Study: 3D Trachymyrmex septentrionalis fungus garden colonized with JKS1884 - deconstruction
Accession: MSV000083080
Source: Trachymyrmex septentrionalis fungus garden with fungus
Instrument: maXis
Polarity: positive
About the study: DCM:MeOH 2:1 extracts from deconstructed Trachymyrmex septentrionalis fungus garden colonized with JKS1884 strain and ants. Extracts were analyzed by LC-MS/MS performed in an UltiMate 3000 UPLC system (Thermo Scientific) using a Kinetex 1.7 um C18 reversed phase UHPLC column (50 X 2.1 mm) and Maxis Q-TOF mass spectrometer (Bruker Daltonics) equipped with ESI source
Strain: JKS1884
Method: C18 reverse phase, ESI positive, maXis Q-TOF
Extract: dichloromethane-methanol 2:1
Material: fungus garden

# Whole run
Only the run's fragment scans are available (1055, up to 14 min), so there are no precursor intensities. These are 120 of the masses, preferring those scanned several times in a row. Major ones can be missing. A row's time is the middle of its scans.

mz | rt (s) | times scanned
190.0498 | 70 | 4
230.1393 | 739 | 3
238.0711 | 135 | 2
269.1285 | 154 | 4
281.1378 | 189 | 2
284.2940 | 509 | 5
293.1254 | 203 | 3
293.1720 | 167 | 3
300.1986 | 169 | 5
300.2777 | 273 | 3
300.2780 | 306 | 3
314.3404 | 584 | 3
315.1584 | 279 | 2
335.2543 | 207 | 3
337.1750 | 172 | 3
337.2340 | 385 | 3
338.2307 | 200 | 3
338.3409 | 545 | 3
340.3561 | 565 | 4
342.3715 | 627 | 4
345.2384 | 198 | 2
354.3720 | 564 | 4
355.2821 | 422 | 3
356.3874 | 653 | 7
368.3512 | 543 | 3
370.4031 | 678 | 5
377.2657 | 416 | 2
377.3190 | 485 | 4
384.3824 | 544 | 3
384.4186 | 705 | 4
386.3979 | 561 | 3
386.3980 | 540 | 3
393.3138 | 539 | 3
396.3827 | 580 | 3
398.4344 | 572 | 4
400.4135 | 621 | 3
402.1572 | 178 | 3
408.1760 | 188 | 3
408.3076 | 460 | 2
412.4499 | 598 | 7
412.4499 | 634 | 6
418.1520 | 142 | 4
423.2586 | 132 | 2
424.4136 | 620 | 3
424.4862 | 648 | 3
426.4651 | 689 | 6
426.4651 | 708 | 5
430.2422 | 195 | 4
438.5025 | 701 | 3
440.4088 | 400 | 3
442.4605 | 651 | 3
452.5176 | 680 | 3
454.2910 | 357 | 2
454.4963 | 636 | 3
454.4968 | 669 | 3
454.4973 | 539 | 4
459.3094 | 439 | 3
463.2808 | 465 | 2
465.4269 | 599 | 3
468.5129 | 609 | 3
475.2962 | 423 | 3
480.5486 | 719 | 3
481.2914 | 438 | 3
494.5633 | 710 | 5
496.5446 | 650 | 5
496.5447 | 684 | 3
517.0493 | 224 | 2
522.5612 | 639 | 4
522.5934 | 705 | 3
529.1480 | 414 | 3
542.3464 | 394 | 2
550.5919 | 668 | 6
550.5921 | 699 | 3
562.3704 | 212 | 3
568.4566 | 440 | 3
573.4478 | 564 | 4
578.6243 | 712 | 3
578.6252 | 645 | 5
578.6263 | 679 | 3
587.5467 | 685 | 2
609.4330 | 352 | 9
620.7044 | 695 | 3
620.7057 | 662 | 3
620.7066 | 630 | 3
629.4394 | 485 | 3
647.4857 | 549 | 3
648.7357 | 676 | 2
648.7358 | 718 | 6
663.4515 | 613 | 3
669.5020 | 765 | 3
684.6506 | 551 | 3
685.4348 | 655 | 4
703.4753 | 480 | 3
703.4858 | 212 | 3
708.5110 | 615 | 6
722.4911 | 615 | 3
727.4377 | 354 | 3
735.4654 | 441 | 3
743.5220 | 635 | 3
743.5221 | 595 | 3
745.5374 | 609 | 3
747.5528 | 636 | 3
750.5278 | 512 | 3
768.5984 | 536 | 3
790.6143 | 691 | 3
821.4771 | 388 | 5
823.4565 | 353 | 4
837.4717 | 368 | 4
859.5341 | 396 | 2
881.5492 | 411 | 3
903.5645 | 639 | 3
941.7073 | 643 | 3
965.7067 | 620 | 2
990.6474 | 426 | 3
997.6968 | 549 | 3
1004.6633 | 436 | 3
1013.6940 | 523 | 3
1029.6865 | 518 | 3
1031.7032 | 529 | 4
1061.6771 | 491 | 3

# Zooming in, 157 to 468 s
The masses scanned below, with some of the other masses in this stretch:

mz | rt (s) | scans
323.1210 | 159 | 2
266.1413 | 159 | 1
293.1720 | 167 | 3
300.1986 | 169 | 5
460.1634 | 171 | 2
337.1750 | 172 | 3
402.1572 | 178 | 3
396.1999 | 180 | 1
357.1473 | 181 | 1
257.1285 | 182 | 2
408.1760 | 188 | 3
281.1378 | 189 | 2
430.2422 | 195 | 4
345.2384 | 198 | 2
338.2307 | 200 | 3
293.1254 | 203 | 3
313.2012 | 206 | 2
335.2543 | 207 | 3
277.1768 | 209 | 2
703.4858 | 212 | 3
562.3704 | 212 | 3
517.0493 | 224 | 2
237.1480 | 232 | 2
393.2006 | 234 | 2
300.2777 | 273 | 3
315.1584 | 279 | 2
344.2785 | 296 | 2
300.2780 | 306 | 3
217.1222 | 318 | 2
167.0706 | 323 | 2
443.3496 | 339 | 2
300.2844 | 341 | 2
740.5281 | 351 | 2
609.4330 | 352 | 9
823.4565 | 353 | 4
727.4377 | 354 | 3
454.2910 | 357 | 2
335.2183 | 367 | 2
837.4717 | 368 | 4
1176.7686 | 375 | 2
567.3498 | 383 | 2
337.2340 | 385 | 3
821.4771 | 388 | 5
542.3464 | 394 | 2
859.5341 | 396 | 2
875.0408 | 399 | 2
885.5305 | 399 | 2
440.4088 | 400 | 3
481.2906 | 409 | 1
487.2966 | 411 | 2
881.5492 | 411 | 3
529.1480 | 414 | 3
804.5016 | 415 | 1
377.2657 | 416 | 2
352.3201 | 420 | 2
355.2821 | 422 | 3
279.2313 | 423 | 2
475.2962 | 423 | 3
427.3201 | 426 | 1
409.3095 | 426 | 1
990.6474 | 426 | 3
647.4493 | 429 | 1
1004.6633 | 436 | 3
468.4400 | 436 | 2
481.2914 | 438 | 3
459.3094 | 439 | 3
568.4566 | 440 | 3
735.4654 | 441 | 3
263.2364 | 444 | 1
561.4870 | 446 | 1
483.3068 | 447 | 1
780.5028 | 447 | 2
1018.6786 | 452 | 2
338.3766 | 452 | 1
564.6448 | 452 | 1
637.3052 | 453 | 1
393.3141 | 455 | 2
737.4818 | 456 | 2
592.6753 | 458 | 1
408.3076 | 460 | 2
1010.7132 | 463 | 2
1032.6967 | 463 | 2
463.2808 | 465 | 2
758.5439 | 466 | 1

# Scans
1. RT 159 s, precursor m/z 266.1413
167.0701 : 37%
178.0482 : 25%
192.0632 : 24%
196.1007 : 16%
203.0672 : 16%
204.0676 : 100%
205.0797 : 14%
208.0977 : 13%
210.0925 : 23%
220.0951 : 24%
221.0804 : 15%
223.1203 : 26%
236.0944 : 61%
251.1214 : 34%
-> No formula scored well. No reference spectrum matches.

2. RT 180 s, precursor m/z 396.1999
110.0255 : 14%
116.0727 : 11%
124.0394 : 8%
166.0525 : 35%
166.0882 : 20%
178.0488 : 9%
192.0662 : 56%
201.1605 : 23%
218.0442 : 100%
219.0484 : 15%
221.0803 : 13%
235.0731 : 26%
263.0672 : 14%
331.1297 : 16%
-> Tentative composition C20H30NO7+. A better scan would help confirm this.

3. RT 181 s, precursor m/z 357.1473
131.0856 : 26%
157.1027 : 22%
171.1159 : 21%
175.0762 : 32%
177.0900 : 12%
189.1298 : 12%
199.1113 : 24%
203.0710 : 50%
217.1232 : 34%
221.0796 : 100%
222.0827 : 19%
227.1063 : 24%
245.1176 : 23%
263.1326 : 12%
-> Fragments with one fitting formula: 131.0856 C10H11+. No formula scored well. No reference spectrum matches.

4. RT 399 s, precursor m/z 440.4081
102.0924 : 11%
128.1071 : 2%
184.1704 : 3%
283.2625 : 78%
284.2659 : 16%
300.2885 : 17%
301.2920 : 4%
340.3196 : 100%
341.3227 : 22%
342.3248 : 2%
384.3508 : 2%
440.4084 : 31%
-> Ion formula C27H54NO3+; adduct and structure open. A better scan would help confirm this.

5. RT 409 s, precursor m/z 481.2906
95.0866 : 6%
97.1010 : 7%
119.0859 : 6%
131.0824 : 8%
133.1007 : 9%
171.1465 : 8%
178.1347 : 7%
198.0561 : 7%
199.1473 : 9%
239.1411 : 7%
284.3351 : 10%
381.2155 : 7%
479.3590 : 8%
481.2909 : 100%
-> Tentative composition C28H42NaO5+. This ion alone may not settle the call.

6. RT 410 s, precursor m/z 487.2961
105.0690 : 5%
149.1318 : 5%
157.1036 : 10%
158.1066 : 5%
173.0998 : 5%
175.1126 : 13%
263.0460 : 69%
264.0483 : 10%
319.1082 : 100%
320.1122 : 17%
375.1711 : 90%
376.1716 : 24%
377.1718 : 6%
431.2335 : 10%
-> Tentatively CC(C)(C)c1cc2c(c(C(C)(C)C)c1)OP(=O)(O)Oc1c(cc(C(C)(C)C)cc1C(C)(C)C)C2 (C29H43O4P, [M+H]+). Estimated probability 0.55.
Peaks: 431.2335 C25H36O4P+ (loss of C4H8); 375.1711 C21H28O4P+; 319.1082 C17H20O4P+; 263.0460 C13H12O4P+; 175.1126 C12H15O+; 149.1318 C11H17+
Candidates for C29H43O4P [M+H]+, with the chance of each: 55% CC(C)(C)c1cc2c(c(C(C)(C)C)c1)OP(=O)(O)Oc1c(cc(C(C)(C)C)cc1C(C)(C)C)C2; 45% none of these

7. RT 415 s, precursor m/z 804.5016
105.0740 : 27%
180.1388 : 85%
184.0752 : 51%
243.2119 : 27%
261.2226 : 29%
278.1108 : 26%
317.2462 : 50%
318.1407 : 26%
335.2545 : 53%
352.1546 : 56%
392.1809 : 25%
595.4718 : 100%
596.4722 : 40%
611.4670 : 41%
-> No formula scored well. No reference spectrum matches.

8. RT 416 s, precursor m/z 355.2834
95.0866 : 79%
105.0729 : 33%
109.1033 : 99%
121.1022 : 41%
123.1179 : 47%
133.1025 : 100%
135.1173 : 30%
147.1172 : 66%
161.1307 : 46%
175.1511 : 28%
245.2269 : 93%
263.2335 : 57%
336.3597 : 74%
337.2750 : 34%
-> Ion formula C21H39O4+; adduct and structure open. A better scan would help confirm this.

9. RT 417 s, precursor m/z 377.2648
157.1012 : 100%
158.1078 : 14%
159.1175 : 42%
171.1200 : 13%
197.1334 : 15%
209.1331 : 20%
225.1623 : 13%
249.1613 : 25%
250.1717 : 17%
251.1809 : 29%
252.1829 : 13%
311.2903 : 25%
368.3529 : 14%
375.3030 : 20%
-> Ion formula C21H38NaO4+; adduct and structure open. This ion alone may not settle the call.

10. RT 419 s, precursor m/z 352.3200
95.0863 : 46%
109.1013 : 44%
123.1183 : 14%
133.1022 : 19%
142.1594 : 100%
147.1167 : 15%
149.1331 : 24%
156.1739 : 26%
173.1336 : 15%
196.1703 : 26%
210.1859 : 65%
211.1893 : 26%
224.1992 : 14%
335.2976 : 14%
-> Tentative composition C22H42NO2+. A better scan would help confirm this. Estimated probability 0.81.
Peaks: 210.1859 C13H24NO+; 196.1703 C12H22NO+; 173.1336 C13H17+; 149.1331 C11H17+; 147.1167 C11H15+; 142.1594 C9H20N+; 133.1022 C10H13+; 109.1013 C8H13+; 95.0863 C7H11+

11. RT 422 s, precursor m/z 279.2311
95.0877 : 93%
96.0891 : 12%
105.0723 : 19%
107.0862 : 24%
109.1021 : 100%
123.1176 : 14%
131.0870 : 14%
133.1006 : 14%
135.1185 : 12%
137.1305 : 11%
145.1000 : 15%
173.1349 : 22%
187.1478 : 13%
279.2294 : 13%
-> Ion formula C18H31O2+; adduct and structure open. A better scan would help confirm this.

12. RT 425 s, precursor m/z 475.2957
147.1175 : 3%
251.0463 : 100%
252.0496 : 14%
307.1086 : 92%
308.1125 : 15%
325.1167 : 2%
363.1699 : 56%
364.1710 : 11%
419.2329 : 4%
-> Ion C28H44O4P+, likely [M+H]+ of C28H43O4P; structure open. Estimated probability 0.90. Class: Organic phosphoric acids and derivatives.
Peaks: 307.1086 C16H20O4P+; 251.0463 C12H12O4P+

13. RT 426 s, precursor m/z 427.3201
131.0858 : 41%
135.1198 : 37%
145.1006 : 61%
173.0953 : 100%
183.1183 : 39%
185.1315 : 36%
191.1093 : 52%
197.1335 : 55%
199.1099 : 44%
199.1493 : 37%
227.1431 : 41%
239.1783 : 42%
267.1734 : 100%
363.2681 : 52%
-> Ion formula C28H43O3+; adduct and structure open. A better scan would help confirm this.

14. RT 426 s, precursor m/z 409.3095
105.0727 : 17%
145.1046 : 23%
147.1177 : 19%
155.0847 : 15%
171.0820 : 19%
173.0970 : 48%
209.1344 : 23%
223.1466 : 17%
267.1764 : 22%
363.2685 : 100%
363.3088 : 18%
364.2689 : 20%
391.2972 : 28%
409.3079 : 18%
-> Tentatively 25-hydroxyergosta-4,6,8(14),22-tetraen-3-one, CC(C=CC(C)C(C)(C)O)C1CCC2=C3C=CC4=CC(=O)CCC4(C)C3CCC21C (C28H40O2, [M+H]+). A better scan would help confirm this. Estimated probability 0.52.
Peaks: 409.3079 precursor; 363.2685 C26H35O+ (loss of C2H6O); 267.1764 C19H23O+; 173.0970 C12H13O+; 147.1177 C11H15+
Candidates for C28H40O2 [M+H]+, with the chance of each: 52% 25-hydroxyergosta-4,6,8(14),22-tetraen-3-one, CC(C=CC(C)C(C)(C)O)C1CCC2=C3C=CC4=CC(=O)CCC4(C)C3CCC21C; 48% none of these

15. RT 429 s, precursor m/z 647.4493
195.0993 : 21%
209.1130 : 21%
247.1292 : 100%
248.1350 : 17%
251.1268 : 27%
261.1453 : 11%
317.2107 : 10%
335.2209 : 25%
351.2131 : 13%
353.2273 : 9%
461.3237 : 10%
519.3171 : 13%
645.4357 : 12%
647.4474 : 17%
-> Tentative composition C36H64NaO8+. The call may need more than this one scan.

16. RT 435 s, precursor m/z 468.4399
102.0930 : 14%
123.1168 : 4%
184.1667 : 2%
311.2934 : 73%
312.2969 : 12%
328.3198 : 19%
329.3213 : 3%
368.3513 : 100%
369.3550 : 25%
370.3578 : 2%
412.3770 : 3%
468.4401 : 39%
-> Tentatively CCCCCCCCCCCCCCCCCC(=O)OCCN1C(C)(C)CC(O)CC1(C)C or a related isomer (C29H57NO3, [M+H]+). Estimated probability 0.63. Class: Fatty Acyls.
Peaks: 468.4401 precursor; 368.3513 C23H46NO2+; 328.3198 C20H42NO2+; 311.2934 C20H39O2+

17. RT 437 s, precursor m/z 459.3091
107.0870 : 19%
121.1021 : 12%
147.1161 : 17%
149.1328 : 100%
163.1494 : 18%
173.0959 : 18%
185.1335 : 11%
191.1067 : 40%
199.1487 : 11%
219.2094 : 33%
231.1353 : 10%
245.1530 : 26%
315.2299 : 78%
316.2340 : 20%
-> Ion C28H43O5+, likely [M+H]+ of C28H42O5; structure open. Estimated probability 0.85.
Peaks: 245.1530 C16H21O2+; 199.1487 C15H19+; 191.1067 C12H15O2+; 185.1335 C14H17+; 173.0959 C12H13O+; 163.1494 C12H19+; 149.1328 C11H17+; 121.1021 C9H13+
Candidates for C28H42O5 [M+H]+, with the chance of each: 19% Chaxine B, CC(C)C(C)C=CC(C)C1CCC2C(=CC(=O)OC3(C)CCC(O)CC3=O)C(=O)CCC21C; 81% none of these

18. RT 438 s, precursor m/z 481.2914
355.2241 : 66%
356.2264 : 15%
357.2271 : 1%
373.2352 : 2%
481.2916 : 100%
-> Elutes with scan 17, and together they fit one molecule, C28H42O5, as [M+H]+ there and [M+Na]+ here. The ion is then C28H42NaO5+.
Peaks: 481.2916 precursor; 355.2241 C21H32NaO3+

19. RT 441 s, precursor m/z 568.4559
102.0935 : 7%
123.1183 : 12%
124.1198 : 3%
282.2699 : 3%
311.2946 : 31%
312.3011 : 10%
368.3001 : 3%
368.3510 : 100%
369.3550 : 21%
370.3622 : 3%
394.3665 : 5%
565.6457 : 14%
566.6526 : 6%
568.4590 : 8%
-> Ion C33H62NO6+, likely [M+H]+ of C33H61NO6; structure open. Estimated probability 0.87.
Peaks: 568.4590 precursor; 394.3665 C25H48NO2+; 368.3510 C23H46NO2+; 311.2946 C20H39O2+
Candidates for C33H61NO6 [M+H]+, with the chance of each: 22% CCCCCCCCCCCCCCCCCC(=O)OCCN1C(C)(C)CC(OC(=O)CCC(=O)O)CC1(C)C (in silico); 78% none of these

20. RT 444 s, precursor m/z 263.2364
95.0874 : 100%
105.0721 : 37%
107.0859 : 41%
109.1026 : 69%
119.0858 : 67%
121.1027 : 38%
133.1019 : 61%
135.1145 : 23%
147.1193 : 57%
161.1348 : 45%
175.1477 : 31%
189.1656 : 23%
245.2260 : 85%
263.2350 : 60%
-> Losses from the precursor: H2O to 245.2260. Fragments with one fitting formula: 133.1019 C10H13+, 119.0858 C9H11+, 107.0859 C8H11+. No formula scored well. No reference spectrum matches.

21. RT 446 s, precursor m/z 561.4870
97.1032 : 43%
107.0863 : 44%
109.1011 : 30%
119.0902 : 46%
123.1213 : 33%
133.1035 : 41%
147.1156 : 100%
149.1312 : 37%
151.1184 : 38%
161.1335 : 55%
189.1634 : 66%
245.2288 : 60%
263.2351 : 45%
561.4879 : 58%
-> Ion formula C36H65O4+; adduct and structure open.

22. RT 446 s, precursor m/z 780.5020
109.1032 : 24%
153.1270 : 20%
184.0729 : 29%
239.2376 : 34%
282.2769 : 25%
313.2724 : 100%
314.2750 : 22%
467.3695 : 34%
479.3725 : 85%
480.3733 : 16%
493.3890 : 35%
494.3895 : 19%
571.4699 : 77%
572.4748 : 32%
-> No formula scored well. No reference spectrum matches.

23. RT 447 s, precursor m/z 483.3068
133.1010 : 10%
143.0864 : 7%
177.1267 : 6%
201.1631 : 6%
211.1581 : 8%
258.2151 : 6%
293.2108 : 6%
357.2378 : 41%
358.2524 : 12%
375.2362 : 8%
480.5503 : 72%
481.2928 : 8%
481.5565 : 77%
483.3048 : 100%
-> Fragments with one fitting formula: 143.0864 C11H11+, 133.1010 C10H13+. No formula scored well. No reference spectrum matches.

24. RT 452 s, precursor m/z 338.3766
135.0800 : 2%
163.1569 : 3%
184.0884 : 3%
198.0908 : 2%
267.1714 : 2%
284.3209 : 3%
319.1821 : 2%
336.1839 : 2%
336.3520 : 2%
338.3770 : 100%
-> Tentative composition C23H48N+. A better scan would help confirm this.

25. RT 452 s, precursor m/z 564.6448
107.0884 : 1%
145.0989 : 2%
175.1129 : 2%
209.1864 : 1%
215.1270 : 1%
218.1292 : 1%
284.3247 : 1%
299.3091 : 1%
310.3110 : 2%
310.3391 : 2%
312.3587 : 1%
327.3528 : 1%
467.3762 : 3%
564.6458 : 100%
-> Tentative composition C39H82N+. A better scan would help confirm this.

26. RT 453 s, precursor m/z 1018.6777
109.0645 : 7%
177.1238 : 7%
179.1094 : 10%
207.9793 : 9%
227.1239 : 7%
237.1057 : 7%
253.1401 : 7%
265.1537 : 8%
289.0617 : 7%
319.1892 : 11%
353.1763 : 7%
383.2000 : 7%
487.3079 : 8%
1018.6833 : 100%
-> Tentative composition C53H92N7O12+. Estimated probability 0.56.
Peaks: 1018.6833 precursor; 227.1239 C7H19N2O6+; 177.1238 C7H17N2O3+; 109.0645 C7H9O+

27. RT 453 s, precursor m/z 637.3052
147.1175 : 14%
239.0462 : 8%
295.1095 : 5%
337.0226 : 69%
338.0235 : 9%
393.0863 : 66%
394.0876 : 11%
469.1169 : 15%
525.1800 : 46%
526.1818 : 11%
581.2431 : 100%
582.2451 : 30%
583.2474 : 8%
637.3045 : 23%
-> Tentative composition C33H51O8P2+. Estimated probability 0.58.
Peaks: 637.3045 precursor; 581.2431 C29H43O8P2+ (loss of C4H8); 525.1800 C25H35O8P2+; 469.1169 C21H27O8P2+; 393.0863 C15H23O8P2+; 295.1095 C15H20O4P+; 147.1175 C11H15+
Candidates for C33H50O8P2 [M+H]+, with the chance of each: 47% CC(C)(C)c1ccc(OP2(=O)OCC3(CO2)COP(=O)(Oc2ccc(C(C)(C)C)cc2C(C)(C)C)OC3)c(C(C)(C)C)c1; 53% none of these

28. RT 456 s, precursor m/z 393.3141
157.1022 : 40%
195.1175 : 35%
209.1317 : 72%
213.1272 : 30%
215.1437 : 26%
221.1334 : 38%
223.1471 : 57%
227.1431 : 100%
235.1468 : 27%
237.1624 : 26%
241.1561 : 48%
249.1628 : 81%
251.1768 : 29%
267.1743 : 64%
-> Tentative composition C28H41O+. Estimated probability 0.80.
Peaks: 267.1743 C19H23O+; 227.1431 C16H19O+; 221.1334 C17H17+; 215.1437 C15H19O+; 213.1272 C15H17O+; 209.1317 C16H17+; 195.1175 C15H15+; 157.1022 C12H13+

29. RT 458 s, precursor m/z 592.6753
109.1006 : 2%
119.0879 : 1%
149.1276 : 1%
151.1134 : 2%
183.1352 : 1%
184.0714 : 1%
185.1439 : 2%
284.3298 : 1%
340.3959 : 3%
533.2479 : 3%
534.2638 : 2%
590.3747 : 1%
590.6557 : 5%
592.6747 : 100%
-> Tentative composition C41H86N+. A better scan would help confirm this.

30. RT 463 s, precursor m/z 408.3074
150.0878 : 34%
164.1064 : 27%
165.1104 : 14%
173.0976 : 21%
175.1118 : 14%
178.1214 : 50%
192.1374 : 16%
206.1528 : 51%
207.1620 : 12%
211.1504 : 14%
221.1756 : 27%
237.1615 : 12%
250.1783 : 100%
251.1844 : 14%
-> Tentative composition C22H43NNaO4+. A better scan would help confirm this. Estimated probability 0.82.
Peaks: 250.1783 C13H25NNaO2+; 221.1756 C11H25O4+; 207.1620 C13H21NO+•; 206.1528 C11H21NNaO+; 178.1214 C9H17NNaO+; 175.1118 C12H15O+; 164.1064 C10H14NO+

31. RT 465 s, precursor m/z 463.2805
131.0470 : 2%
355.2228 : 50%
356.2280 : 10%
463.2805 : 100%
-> Tentative composition C28H40NaO4+. A better scan would help confirm this.

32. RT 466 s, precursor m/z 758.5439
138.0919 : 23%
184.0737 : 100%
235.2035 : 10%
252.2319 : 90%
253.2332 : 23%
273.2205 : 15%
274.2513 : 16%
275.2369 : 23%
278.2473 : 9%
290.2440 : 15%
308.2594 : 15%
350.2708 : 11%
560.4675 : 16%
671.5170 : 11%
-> Fragments with one fitting formula: 138.0919 C8H12NO+. No formula scored well. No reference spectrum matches.

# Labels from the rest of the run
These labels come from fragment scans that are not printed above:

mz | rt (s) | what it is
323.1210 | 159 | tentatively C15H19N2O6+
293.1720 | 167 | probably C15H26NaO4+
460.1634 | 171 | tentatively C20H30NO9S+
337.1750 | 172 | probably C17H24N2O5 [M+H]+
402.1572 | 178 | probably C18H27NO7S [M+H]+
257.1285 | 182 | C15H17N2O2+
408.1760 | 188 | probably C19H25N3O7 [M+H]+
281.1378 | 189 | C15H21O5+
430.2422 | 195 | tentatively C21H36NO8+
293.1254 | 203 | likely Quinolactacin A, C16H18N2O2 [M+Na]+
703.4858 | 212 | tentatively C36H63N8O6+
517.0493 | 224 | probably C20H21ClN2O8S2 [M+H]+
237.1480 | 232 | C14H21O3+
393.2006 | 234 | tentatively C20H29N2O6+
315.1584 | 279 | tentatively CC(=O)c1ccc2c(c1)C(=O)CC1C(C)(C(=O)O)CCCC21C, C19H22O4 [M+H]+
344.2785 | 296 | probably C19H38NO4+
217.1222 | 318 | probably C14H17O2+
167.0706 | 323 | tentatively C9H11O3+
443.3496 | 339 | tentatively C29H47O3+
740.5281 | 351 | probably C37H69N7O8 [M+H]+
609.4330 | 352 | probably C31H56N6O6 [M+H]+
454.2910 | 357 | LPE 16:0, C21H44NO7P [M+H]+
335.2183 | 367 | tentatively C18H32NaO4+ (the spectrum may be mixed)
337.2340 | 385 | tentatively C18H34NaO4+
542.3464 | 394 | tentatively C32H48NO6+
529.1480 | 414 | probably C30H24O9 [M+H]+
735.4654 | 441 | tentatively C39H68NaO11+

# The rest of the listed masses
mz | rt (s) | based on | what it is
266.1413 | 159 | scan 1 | no label
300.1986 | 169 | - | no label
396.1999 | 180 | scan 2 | tentatively C20H30NO7+
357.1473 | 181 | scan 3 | no label
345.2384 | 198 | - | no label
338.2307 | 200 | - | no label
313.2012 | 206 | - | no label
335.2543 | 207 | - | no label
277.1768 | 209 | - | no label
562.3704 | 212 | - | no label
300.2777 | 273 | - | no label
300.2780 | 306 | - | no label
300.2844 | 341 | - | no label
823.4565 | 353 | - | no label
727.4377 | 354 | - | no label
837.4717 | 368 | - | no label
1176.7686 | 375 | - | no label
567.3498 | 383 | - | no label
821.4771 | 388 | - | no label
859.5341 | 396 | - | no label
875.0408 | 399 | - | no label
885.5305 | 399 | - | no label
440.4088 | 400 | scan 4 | probably C27H54NO3+
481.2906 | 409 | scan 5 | tentatively C28H42NaO5+
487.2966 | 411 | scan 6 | tentatively CC(C)(C)c1cc2c(c(C(C)(C)C)c1)OP(=O)(O)Oc1c(cc(C(C)(C)C)cc1C(C)(C)C)C2, C29H43O4P [M+H]+, usually a lab contaminant
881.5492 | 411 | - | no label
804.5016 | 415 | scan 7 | no label
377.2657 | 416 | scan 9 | probably C21H38NaO4+
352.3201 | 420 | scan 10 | tentatively C22H42NO2+
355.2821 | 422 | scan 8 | probably C21H39O4+
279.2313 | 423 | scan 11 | probably C18H31O2+
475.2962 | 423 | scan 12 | probably C28H43O4P [M+H]+
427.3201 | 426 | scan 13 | probably C28H43O3+
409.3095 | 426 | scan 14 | tentatively 25-hydroxyergosta-4,6,8(14),22-tetraen-3-one, C28H40O2 [M+H]+
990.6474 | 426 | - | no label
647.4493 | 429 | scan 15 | tentatively C36H64NaO8+
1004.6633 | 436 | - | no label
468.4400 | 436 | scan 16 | tentatively CCCCCCCCCCCCCCCCCC(=O)OCCN1C(C)(C)CC(O)CC1(C)C or an isomer, C29H57NO3 [M+H]+, usually a lab contaminant
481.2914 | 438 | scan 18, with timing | probably [M+Na]+ of the molecule that gives 459.3094 (C28H42O5)
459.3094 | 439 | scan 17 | probably C28H42O5 [M+H]+
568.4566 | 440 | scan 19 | probably C33H61NO6 [M+H]+
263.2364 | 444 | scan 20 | no label
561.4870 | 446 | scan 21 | probably C36H65O4+
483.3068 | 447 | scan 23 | no label
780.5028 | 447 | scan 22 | no label
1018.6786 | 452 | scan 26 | tentatively C53H92N7O12+
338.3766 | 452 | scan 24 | tentatively C23H48N+
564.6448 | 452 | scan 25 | tentatively C39H82N+
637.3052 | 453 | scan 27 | tentatively C33H51O8P2+
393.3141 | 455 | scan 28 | tentatively C28H41O+
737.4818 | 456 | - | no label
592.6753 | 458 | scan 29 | tentatively C41H86N+
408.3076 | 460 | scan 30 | tentatively C22H43NNaO4+
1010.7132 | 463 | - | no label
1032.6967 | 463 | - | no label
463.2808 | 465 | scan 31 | tentatively C28H40NaO4+
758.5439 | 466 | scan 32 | no label

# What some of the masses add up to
- At 439 s, 2 masses probably come from one molecule, C28H42O5: 459.3094 [M+H]+ and 481.2914 [M+Na]+.